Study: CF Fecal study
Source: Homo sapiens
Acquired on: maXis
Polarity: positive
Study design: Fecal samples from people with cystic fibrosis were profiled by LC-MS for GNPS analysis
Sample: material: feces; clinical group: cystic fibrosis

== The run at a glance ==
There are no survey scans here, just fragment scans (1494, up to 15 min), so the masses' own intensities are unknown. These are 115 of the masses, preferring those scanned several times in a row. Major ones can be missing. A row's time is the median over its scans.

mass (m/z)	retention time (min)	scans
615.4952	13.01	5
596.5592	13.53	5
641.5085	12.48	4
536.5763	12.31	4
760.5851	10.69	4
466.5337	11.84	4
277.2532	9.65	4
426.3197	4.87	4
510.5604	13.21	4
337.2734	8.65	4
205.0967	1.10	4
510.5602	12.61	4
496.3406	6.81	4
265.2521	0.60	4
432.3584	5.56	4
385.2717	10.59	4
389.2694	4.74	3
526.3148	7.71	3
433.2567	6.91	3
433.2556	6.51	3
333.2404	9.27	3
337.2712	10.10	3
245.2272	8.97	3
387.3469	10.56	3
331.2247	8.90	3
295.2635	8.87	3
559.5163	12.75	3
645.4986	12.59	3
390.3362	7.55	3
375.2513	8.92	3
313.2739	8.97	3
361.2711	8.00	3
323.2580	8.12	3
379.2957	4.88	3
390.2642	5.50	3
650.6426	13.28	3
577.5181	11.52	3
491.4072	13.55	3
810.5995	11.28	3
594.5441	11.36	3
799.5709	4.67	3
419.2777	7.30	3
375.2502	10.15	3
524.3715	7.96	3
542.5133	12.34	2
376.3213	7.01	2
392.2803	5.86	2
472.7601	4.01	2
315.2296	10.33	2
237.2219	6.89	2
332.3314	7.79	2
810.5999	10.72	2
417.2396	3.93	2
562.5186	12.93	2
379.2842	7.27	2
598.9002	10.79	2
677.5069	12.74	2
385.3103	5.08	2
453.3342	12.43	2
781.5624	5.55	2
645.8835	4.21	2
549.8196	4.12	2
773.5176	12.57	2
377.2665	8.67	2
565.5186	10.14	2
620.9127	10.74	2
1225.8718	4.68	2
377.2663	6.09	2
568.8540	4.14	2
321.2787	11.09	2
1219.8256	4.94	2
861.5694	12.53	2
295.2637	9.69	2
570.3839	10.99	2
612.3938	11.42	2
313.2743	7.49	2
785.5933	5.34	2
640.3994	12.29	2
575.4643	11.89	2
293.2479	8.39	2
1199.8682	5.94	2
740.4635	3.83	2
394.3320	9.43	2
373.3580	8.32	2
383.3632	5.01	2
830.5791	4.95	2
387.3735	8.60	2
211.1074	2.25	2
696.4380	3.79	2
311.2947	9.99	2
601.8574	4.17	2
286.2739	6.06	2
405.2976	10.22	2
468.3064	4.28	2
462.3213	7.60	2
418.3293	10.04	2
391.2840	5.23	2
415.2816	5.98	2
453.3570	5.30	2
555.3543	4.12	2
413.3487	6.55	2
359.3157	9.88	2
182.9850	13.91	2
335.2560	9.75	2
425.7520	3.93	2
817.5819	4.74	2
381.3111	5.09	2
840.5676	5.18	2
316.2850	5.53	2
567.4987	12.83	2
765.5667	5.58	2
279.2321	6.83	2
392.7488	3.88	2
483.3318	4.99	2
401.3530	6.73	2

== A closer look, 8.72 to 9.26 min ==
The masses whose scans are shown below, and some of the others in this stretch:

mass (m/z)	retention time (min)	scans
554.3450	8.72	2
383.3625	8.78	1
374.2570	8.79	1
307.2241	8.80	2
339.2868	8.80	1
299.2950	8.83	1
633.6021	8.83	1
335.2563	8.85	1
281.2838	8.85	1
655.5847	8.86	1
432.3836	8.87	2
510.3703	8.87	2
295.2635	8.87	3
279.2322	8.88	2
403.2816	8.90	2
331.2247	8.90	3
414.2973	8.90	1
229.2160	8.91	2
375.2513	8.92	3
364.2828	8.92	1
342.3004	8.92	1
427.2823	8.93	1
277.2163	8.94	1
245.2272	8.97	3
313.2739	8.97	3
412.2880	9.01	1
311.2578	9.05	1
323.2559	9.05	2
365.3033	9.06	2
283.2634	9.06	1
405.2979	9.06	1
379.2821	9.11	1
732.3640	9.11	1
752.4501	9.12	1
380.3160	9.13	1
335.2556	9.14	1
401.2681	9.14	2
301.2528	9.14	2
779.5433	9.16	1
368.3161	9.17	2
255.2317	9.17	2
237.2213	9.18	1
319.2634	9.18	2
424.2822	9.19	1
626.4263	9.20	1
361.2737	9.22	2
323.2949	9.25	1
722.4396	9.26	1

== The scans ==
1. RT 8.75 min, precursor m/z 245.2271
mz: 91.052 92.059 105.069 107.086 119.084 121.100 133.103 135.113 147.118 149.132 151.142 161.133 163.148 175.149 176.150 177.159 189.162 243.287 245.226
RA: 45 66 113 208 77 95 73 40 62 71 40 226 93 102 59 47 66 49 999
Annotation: Ion formula C18H29+; adduct and structure open.
Assigned peaks: 105.069: C8H9+; 107.086: C8H11+; 119.084: C9H11+; 121.100: C9H13+; 147.118: C11H15+; 149.132: C11H17+; 161.133: C12H17+; 163.148: C12H19+; 175.149: C13H19+; 245.226: C18H29+ precursor

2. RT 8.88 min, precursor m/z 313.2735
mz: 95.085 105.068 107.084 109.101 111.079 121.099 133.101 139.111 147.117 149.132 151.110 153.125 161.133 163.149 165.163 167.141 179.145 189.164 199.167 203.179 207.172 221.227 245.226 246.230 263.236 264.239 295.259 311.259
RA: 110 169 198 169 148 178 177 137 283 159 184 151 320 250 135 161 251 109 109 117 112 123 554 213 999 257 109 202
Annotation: Tentatively the lipid FA 18:1;O methyl ester (C19H36O3, [M+H]+).
Assigned peaks: 95.085: C7H11+; 107.084: C8H11+; 109.101: C8H13+; 111.079: C7H11O+; 133.101: C10H13+; 139.111: C9H15O+; 147.117: C11H15+; 149.132: C11H17+; 151.110: C10H15O+; 163.149: C12H19+; 165.163: C12H21+; 221.227: C16H29+; 245.226: C18H29+; 263.236: C18H31O+

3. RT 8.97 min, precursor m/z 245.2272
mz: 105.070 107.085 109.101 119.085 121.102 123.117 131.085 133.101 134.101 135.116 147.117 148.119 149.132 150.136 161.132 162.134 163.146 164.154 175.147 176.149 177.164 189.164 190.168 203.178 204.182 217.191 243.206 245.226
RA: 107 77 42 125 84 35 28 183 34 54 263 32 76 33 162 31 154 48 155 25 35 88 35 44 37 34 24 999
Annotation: Ion formula C18H29+; adduct and structure open.
Assigned peaks: 105.070: C8H9+; 107.085: C8H11+; 109.101: C8H13+; 119.085: C9H11+; 121.102: C9H13+; 123.117: C9H15+; 131.085: C10H11+; 133.101: C10H13+; 135.116: C10H15+; 147.117: C11H15+; 149.132: C11H17+; 161.132: C12H17+; 175.147: C13H19+; 177.164: C13H21+; 189.164: C14H21+; 203.178: C15H23+; 245.226: C18H29+ precursor
Structure candidates for C18H30O [M+H-H2O]+, most likely first: octadeca-7,9,12,15-tetraen-6-ol, CCC=CCC=CCC=CC=CC(O)CCCCC, p=0.11; octadeca-6,10,12,15-tetraen-9-ol, CCC=CCC=CC=CC(O)CC=CCCCCC, p=0.06; octadeca-4,6,9,12-tetraen-3-ol, CCCCCC=CCC=CCC=CC=CC(O)CC, p=0.04; none of these, p=0.79

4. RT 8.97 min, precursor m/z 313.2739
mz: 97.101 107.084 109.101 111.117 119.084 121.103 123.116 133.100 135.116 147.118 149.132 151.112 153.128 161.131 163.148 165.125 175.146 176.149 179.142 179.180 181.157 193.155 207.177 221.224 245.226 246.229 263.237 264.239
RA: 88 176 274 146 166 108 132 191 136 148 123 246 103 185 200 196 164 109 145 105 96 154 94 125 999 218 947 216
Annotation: Ion formula C19H37O3+; adduct and structure open. Class: Fatty Acyls.
Assigned peaks: 97.101: C7H13+; 109.101: C8H13+; 111.117: C8H15+; 119.084: C9H11+; 123.116: C9H15+; 133.100: C10H13+; 135.116: C10H15+; 149.132: C11H17+; 151.112: C10H15O+; 153.128: C10H17O+; 161.131: C12H17+; 163.148: C12H19+; 179.180: C13H23+; 181.157: C12H21O+; 245.226: C18H29+; 263.237: C18H31O+

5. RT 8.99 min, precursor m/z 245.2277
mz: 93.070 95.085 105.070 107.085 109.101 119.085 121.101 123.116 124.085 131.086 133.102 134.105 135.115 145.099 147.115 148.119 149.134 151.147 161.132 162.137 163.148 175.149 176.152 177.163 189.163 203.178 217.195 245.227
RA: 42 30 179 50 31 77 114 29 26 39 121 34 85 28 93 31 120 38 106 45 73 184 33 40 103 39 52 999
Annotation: Ion formula C18H29+; adduct and structure open.
Assigned peaks: 93.070: C7H9+; 95.085: C7H11+; 105.070: C8H9+; 107.085: C8H11+; 109.101: C8H13+; 119.085: C9H11+; 121.101: C9H13+; 123.116: C9H15+; 131.086: C10H11+; 133.102: C10H13+; 151.147: C11H19+; 161.132: C12H17+; 163.148: C12H19+; 175.149: C13H19+; 177.163: C13H21+; 189.163: C14H21+; 203.178: C15H23+; 217.195: C16H25+; 245.227: C18H29+ precursor

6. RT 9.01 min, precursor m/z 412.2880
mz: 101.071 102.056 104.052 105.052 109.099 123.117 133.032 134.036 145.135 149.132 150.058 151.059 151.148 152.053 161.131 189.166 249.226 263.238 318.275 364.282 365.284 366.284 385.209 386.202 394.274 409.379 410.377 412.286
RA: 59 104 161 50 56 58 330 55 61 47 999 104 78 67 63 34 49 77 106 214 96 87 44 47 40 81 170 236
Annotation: Tentatively the lipid FA 18:2 amide of methionine (C23H41NO3S, [M+H]+).
Assigned peaks: 102.056: C4H8NO2+; 104.052: C4H10NS+; 123.117: C9H15+; 133.032: C5H9O2S+; 149.132: C11H17+; 150.058: C5H12NO2S+; 151.148: C11H19+; 152.053: C8H10NS+; 263.238: C18H31O+; 364.282: C22H38NO3+; 366.284: C22H40NOS+; 412.286: C23H42NO3S+ precursor

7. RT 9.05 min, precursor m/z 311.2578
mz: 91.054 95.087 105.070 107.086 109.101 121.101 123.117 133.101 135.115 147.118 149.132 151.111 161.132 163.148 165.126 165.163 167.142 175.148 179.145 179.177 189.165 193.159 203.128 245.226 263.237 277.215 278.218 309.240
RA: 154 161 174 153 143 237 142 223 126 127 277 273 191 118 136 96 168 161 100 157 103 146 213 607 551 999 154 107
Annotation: Ion formula C19H35O3+; adduct and structure open.
Assigned peaks: 91.054: C7H7+; 105.070: C8H9+; 107.086: C8H11+; 109.101: C8H13+; 121.101: C9H13+; 123.117: C9H15+; 133.101: C10H13+; 149.132: C11H17+; 151.111: C10H15O+; 161.132: C12H17+; 163.148: C12H19+; 165.126: C11H17O+; 165.163: C12H21+; 167.142: C11H19O+; 193.159: C13H21O+; 245.226: C18H29+; 263.237: C18H31O+; 277.215: C18H29O2+
Structure candidates for C19H34O3 [M+H]+, most likely first: hydroxymethyl (9Z,12Z)-octadeca-9,12-dienoate, CCCCCC=CCC=CCCCCCCCC(=O)OCO, p=0.08; methyl (9Z,12Z)-octadeca-9,12-dieneperoxoate, CCCCCC=CCC=CCCCCCCCC(=O)OOC, p=0.03; none of these, p=0.89

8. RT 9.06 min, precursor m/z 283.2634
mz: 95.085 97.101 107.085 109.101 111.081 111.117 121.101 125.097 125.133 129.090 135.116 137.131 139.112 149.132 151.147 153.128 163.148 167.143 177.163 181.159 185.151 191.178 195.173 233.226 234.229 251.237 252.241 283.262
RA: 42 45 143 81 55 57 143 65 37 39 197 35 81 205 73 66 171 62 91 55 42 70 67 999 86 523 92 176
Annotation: Tentatively the lipid FA 17:1 methyl ester (C18H34O2, [M+H]+).
Assigned peaks: 95.085: C7H11+; 97.101: C7H13+; 107.085: C8H11+; 109.101: C8H13+; 111.081: C7H11O+; 111.117: C8H15+; 121.101: C9H13+; 125.097: C8H13O+; 135.116: C10H15+; 139.112: C9H15O+; 149.132: C11H17+; 151.147: C11H19+; 153.128: C10H17O+; 167.143: C11H19O+; 181.159: C12H21O+; 195.173: C13H23O+; 233.226: C17H29+; 251.237: C17H31O+; 283.262: C18H35O2+ precursor

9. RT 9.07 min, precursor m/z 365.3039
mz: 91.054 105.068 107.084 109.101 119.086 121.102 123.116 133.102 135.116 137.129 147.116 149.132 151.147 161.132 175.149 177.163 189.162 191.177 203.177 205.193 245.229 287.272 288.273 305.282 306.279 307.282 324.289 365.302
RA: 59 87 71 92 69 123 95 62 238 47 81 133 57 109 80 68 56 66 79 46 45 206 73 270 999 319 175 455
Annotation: Ion formula probably C23H41O3+. This scan alone may not settle the call.

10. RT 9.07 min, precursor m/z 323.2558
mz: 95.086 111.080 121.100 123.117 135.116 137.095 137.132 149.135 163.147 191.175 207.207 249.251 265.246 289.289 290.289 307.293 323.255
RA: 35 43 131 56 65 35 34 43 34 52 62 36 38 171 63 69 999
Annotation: By mass alone: 123.117 C9H15+, 121.100 C9H13+, 95.086 C7H11+. Formula: undetermined. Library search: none.

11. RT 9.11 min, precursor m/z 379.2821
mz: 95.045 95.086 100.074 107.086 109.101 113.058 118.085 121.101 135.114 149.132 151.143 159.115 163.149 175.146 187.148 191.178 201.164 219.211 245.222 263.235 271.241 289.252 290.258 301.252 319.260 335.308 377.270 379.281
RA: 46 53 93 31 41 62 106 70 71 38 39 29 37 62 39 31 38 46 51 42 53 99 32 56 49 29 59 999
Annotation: Ion formula probably C21H40NaO4+. This scan alone may not settle the call.
Assigned peaks: 95.045: C4H8NaO+; 95.086: C7H11+; 107.086: C8H11+; 109.101: C8H13+; 113.058: C4H10NaO2+; 121.101: C9H13+; 149.132: C11H17+; 159.115: C12H15+; 187.148: C14H19+; 201.164: C15H21+; 219.211: C16H27+; 289.252: C20H33O+; 301.252: C21H33O+; 319.260: C19H36NaO2+; 379.281: C21H40NaO4+ precursor

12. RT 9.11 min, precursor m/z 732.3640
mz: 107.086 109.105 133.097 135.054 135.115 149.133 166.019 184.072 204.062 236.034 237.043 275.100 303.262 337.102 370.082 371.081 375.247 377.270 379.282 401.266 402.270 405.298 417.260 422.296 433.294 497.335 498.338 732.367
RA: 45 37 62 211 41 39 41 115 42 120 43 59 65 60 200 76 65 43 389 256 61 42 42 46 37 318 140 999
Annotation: By mass alone: 149.133 C11H17+, 107.086 C8H11+. Formula: undetermined. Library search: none.

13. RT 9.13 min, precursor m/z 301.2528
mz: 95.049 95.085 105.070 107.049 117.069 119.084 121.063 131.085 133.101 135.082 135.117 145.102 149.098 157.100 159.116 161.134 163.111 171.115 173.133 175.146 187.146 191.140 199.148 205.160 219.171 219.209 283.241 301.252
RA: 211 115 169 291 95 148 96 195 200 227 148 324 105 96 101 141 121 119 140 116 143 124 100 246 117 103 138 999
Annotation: Ion formula C21H33O+; adduct and structure open.
Assigned peaks: 95.049: C6H7O+; 95.085: C7H11+; 105.070: C8H9+; 107.049: C7H7O+; 117.069: C9H9+; 131.085: C10H11+; 133.101: C10H13+; 135.117: C10H15+; 157.100: C12H13+; 159.116: C12H15+; 163.111: C11H15O+; 173.133: C13H17+; 199.148: C15H19+; 205.160: C14H21O+; 283.241: C21H31+; 301.252: C21H33O+ precursor

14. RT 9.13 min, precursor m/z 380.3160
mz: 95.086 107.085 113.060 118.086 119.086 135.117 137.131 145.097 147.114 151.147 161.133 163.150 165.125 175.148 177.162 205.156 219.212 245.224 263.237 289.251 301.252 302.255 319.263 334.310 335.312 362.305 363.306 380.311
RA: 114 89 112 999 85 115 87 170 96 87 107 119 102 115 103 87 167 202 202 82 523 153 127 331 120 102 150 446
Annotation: Tentatively the lipid FA 18:2 amide of norvaline (C23H41NO3, [M+H]+).
Assigned peaks: 95.086: C7H11+; 107.085: C8H11+; 113.060: C6H9O2+; 118.086: C5H12NO2+; 135.117: C10H15+; 161.133: C12H17+; 175.148: C13H19+; 219.212: C16H27+; 263.237: C18H31O+; 289.251: C20H33O+; 301.252: C21H33O+; 319.263: C21H35O2+; 334.310: C22H40NO+; 362.305: C23H40NO2+; 380.311: C23H42NO3+ precursor

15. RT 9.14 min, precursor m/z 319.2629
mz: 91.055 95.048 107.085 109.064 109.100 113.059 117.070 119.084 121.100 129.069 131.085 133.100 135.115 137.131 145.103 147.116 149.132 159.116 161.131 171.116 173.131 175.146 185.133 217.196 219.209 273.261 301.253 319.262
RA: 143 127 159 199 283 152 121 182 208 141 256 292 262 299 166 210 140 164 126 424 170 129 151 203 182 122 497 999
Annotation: Ion formula C21H35O2+; adduct and structure open.
Assigned peaks: 91.055: C7H7+; 95.048: C6H7O+; 107.085: C8H11+; 109.064: C7H9O+; 113.059: C6H9O2+; 117.070: C9H9+; 119.084: C9H11+; 121.100: C9H13+; 129.069: C10H9+; 131.085: C10H11+; 133.100: C10H13+; 147.116: C11H15+; 149.132: C11H17+; 159.116: C12H15+; 161.131: C12H17+; 171.116: C13H15+; 173.131: C13H17+; 217.196: C16H25+; 219.209: C16H27+; 301.253: C21H33O+; 319.262: C21H35O2+ precursor

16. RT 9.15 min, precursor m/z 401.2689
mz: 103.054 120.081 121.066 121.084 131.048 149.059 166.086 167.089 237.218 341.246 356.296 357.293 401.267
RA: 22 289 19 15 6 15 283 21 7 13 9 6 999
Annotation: By mass alone: 120.081 C8H10N+, 103.054 C8H7+. Often a marker: 120.081 (phenylalanine immonium); isomers are possible. Formula: undetermined. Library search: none.

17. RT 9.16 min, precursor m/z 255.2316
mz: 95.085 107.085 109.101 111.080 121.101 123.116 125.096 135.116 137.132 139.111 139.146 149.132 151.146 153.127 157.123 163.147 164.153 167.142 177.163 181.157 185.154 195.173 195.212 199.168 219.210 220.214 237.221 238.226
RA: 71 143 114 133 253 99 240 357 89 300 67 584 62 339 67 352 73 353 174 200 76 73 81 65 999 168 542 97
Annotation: Ion formula C16H31O2+; adduct and structure open.
Assigned peaks: 95.085: C7H11+; 107.085: C8H11+; 109.101: C8H13+; 111.080: C7H11O+; 121.101: C9H13+; 123.116: C9H15+; 125.096: C8H13O+; 135.116: C10H15+; 137.132: C10H17+; 139.111: C9H15O+; 153.127: C10H17O+; 157.123: C9H17O2+; 167.142: C11H19O+; 177.163: C13H21+; 181.157: C12H21O+; 185.154: C11H21O2+; 195.212: C14H27+; 199.168: C12H23O2+; 219.210: C16H27+; 237.221: C16H29O+

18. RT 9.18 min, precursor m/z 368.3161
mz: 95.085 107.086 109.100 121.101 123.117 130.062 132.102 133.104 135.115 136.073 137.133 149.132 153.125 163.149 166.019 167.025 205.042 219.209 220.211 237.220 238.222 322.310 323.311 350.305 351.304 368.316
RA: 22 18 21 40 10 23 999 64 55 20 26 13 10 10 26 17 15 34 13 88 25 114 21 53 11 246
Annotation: Likely the lipid FA 16:1 amide of leucine (C22H41NO3, [M+H]+).
Assigned peaks: 121.101: C9H13+; 132.102: C6H14NO2+; 237.220: C16H29O+; 322.310: C21H40NO+; 350.305: C22H40NO2+; 368.316: C22H42NO3+ precursor

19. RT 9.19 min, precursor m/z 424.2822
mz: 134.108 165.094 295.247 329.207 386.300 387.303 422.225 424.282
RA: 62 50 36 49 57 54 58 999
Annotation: Elutes with scan 14, and the two masses fit one molecule, C23H41NO3, as [M+H]+ there and [M+2Na-H]+ here. Without that clue: Ion formula C25H39NNaO3+; adduct and structure open. Another ion of the same compound would help confirm this.

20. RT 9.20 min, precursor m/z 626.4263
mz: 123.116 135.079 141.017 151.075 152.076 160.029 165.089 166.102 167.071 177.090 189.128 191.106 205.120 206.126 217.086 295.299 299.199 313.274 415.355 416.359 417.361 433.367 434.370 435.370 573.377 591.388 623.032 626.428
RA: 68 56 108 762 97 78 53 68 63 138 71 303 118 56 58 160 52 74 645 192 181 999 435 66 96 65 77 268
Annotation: Ion formula probably C34H60NO9+.
Assigned peaks: 123.116: C9H15+; 151.075: C9H11O2+; 167.071: C9H11O3+; 177.090: C11H13O2+; 189.128: C13H17O+; 191.106: C12H15O2+; 217.086: C13H13O3+; 295.299: C20H39O+; 299.199: C20H27O2+; 313.274: C19H37O3+; 415.355: C28H47O2+; 433.367: C28H49O3+; 573.377: C34H53O7+; 591.388: C34H55O8+; 626.428: C34H60NO9+ precursor

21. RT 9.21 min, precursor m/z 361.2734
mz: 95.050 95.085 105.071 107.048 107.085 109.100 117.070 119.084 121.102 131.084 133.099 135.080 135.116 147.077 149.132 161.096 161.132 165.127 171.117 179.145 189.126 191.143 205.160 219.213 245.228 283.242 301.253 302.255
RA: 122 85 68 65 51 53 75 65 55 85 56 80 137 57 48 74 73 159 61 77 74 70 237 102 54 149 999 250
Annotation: Ion formula C23H37O3+; adduct and structure open.
Assigned peaks: 95.085: C7H11+; 107.048: C7H7O+; 107.085: C8H11+; 117.070: C9H9+; 135.080: C9H11O+; 135.116: C10H15+; 149.132: C11H17+; 161.096: C11H13O+; 161.132: C12H17+; 165.127: C11H17O+; 171.117: C13H15+; 189.126: C13H17O+; 191.143: C13H19O+; 205.160: C14H21O+; 283.242: C21H31+; 301.253: C21H33O+

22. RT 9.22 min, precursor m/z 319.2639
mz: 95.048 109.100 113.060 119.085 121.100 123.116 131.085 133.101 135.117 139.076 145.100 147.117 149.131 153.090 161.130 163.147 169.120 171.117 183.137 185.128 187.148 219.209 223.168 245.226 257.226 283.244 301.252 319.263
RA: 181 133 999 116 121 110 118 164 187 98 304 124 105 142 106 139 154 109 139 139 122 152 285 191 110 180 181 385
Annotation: Ion formula C21H35O2+; adduct and structure open.
Assigned peaks: 95.048: C6H7O+; 113.060: C6H9O2+; 119.085: C9H11+; 121.100: C9H13+; 123.116: C9H15+; 131.085: C10H11+; 133.101: C10H13+; 135.117: C10H15+; 145.100: C11H13+; 147.117: C11H15+; 153.090: C9H13O2+; 163.147: C12H19+; 171.117: C13H15+; 183.137: C11H19O2+; 187.148: C14H19+; 219.209: C16H27+; 223.168: C14H23O2+; 245.226: C18H29+; 257.226: C19H29+; 301.252: C21H33O+; 319.263: C21H35O2+ precursor

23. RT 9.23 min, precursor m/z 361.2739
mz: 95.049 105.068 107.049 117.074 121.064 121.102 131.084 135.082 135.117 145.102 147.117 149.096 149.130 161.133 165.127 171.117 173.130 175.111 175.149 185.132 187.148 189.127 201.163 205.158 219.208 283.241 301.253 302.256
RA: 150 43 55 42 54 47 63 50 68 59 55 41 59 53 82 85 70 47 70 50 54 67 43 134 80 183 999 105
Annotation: Ion formula C23H37O3+; adduct and structure open.
Assigned peaks: 95.049: C6H7O+; 107.049: C7H7O+; 121.064: C8H9O+; 135.117: C10H15+; 147.117: C11H15+; 149.096: C10H13O+; 161.133: C12H17+; 165.127: C11H17O+; 171.117: C13H15+; 175.111: C12H15O+; 175.149: C13H19+; 185.132: C14H17+; 187.148: C14H19+; 189.127: C13H17O+; 201.163: C15H21+; 205.158: C14H21O+; 283.241: C21H31+; 301.253: C21H33O+

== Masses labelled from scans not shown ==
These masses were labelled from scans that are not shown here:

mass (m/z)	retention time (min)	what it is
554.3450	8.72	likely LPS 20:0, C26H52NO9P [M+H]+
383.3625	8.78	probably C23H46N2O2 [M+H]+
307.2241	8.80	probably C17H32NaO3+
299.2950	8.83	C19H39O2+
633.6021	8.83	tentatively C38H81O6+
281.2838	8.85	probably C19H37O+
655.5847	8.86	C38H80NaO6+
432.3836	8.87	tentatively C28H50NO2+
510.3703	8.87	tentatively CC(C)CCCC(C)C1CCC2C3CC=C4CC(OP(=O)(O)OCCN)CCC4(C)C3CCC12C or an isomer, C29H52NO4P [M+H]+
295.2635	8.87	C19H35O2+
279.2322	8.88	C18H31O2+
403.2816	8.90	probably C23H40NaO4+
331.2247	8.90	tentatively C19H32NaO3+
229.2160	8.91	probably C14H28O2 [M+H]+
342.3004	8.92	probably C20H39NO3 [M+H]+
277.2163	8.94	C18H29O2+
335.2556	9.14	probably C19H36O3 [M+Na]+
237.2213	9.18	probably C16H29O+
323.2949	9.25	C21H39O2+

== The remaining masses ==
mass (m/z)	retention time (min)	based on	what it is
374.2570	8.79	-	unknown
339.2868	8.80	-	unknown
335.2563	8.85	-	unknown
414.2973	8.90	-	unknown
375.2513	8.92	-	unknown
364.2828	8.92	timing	probably [M+Na]+ of the molecule that gives 342.3004 (C20H39NO3)
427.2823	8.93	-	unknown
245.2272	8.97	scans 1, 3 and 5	C18H29+
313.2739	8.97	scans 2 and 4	tentatively FA 18:1;O methyl ester, C19H36O3 [M+H]+
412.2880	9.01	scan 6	tentatively FA 18:2 amide of methionine, C23H41NO3S [M+H]+
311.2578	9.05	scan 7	C19H35O3+
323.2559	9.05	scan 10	unknown
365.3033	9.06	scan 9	tentatively C23H41O3+
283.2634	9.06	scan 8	tentatively FA 17:1 methyl ester, C18H34O2 [M+H]+
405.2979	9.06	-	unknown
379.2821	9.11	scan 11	tentatively C21H40NaO4+
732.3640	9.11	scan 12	unknown
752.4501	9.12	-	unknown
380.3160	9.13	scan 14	tentatively FA 18:2 amide of norvaline, C23H41NO3 [M+H]+
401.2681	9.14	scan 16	unknown
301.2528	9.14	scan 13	C21H33O+
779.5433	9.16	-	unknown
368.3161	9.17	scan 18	likely FA 16:1 amide of leucine, C22H41NO3 [M+H]+
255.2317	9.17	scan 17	C16H31O2+
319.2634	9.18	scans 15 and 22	C21H35O2+
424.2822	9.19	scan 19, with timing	probably C25H39NNaO3+, though it may just be [M+2Na-H]+ of the molecule that gives 380.3160 (tentatively FA 18:2 amide of norvaline)
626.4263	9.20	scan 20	tentatively C34H60NO9+
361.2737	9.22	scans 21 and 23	C23H37O3+
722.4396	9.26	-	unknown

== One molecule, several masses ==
- At 8.92 min, 2 masses probably come from one molecule, C20H39NO3: 342.3004 [M+H]+ and 364.2828 [M+Na]+.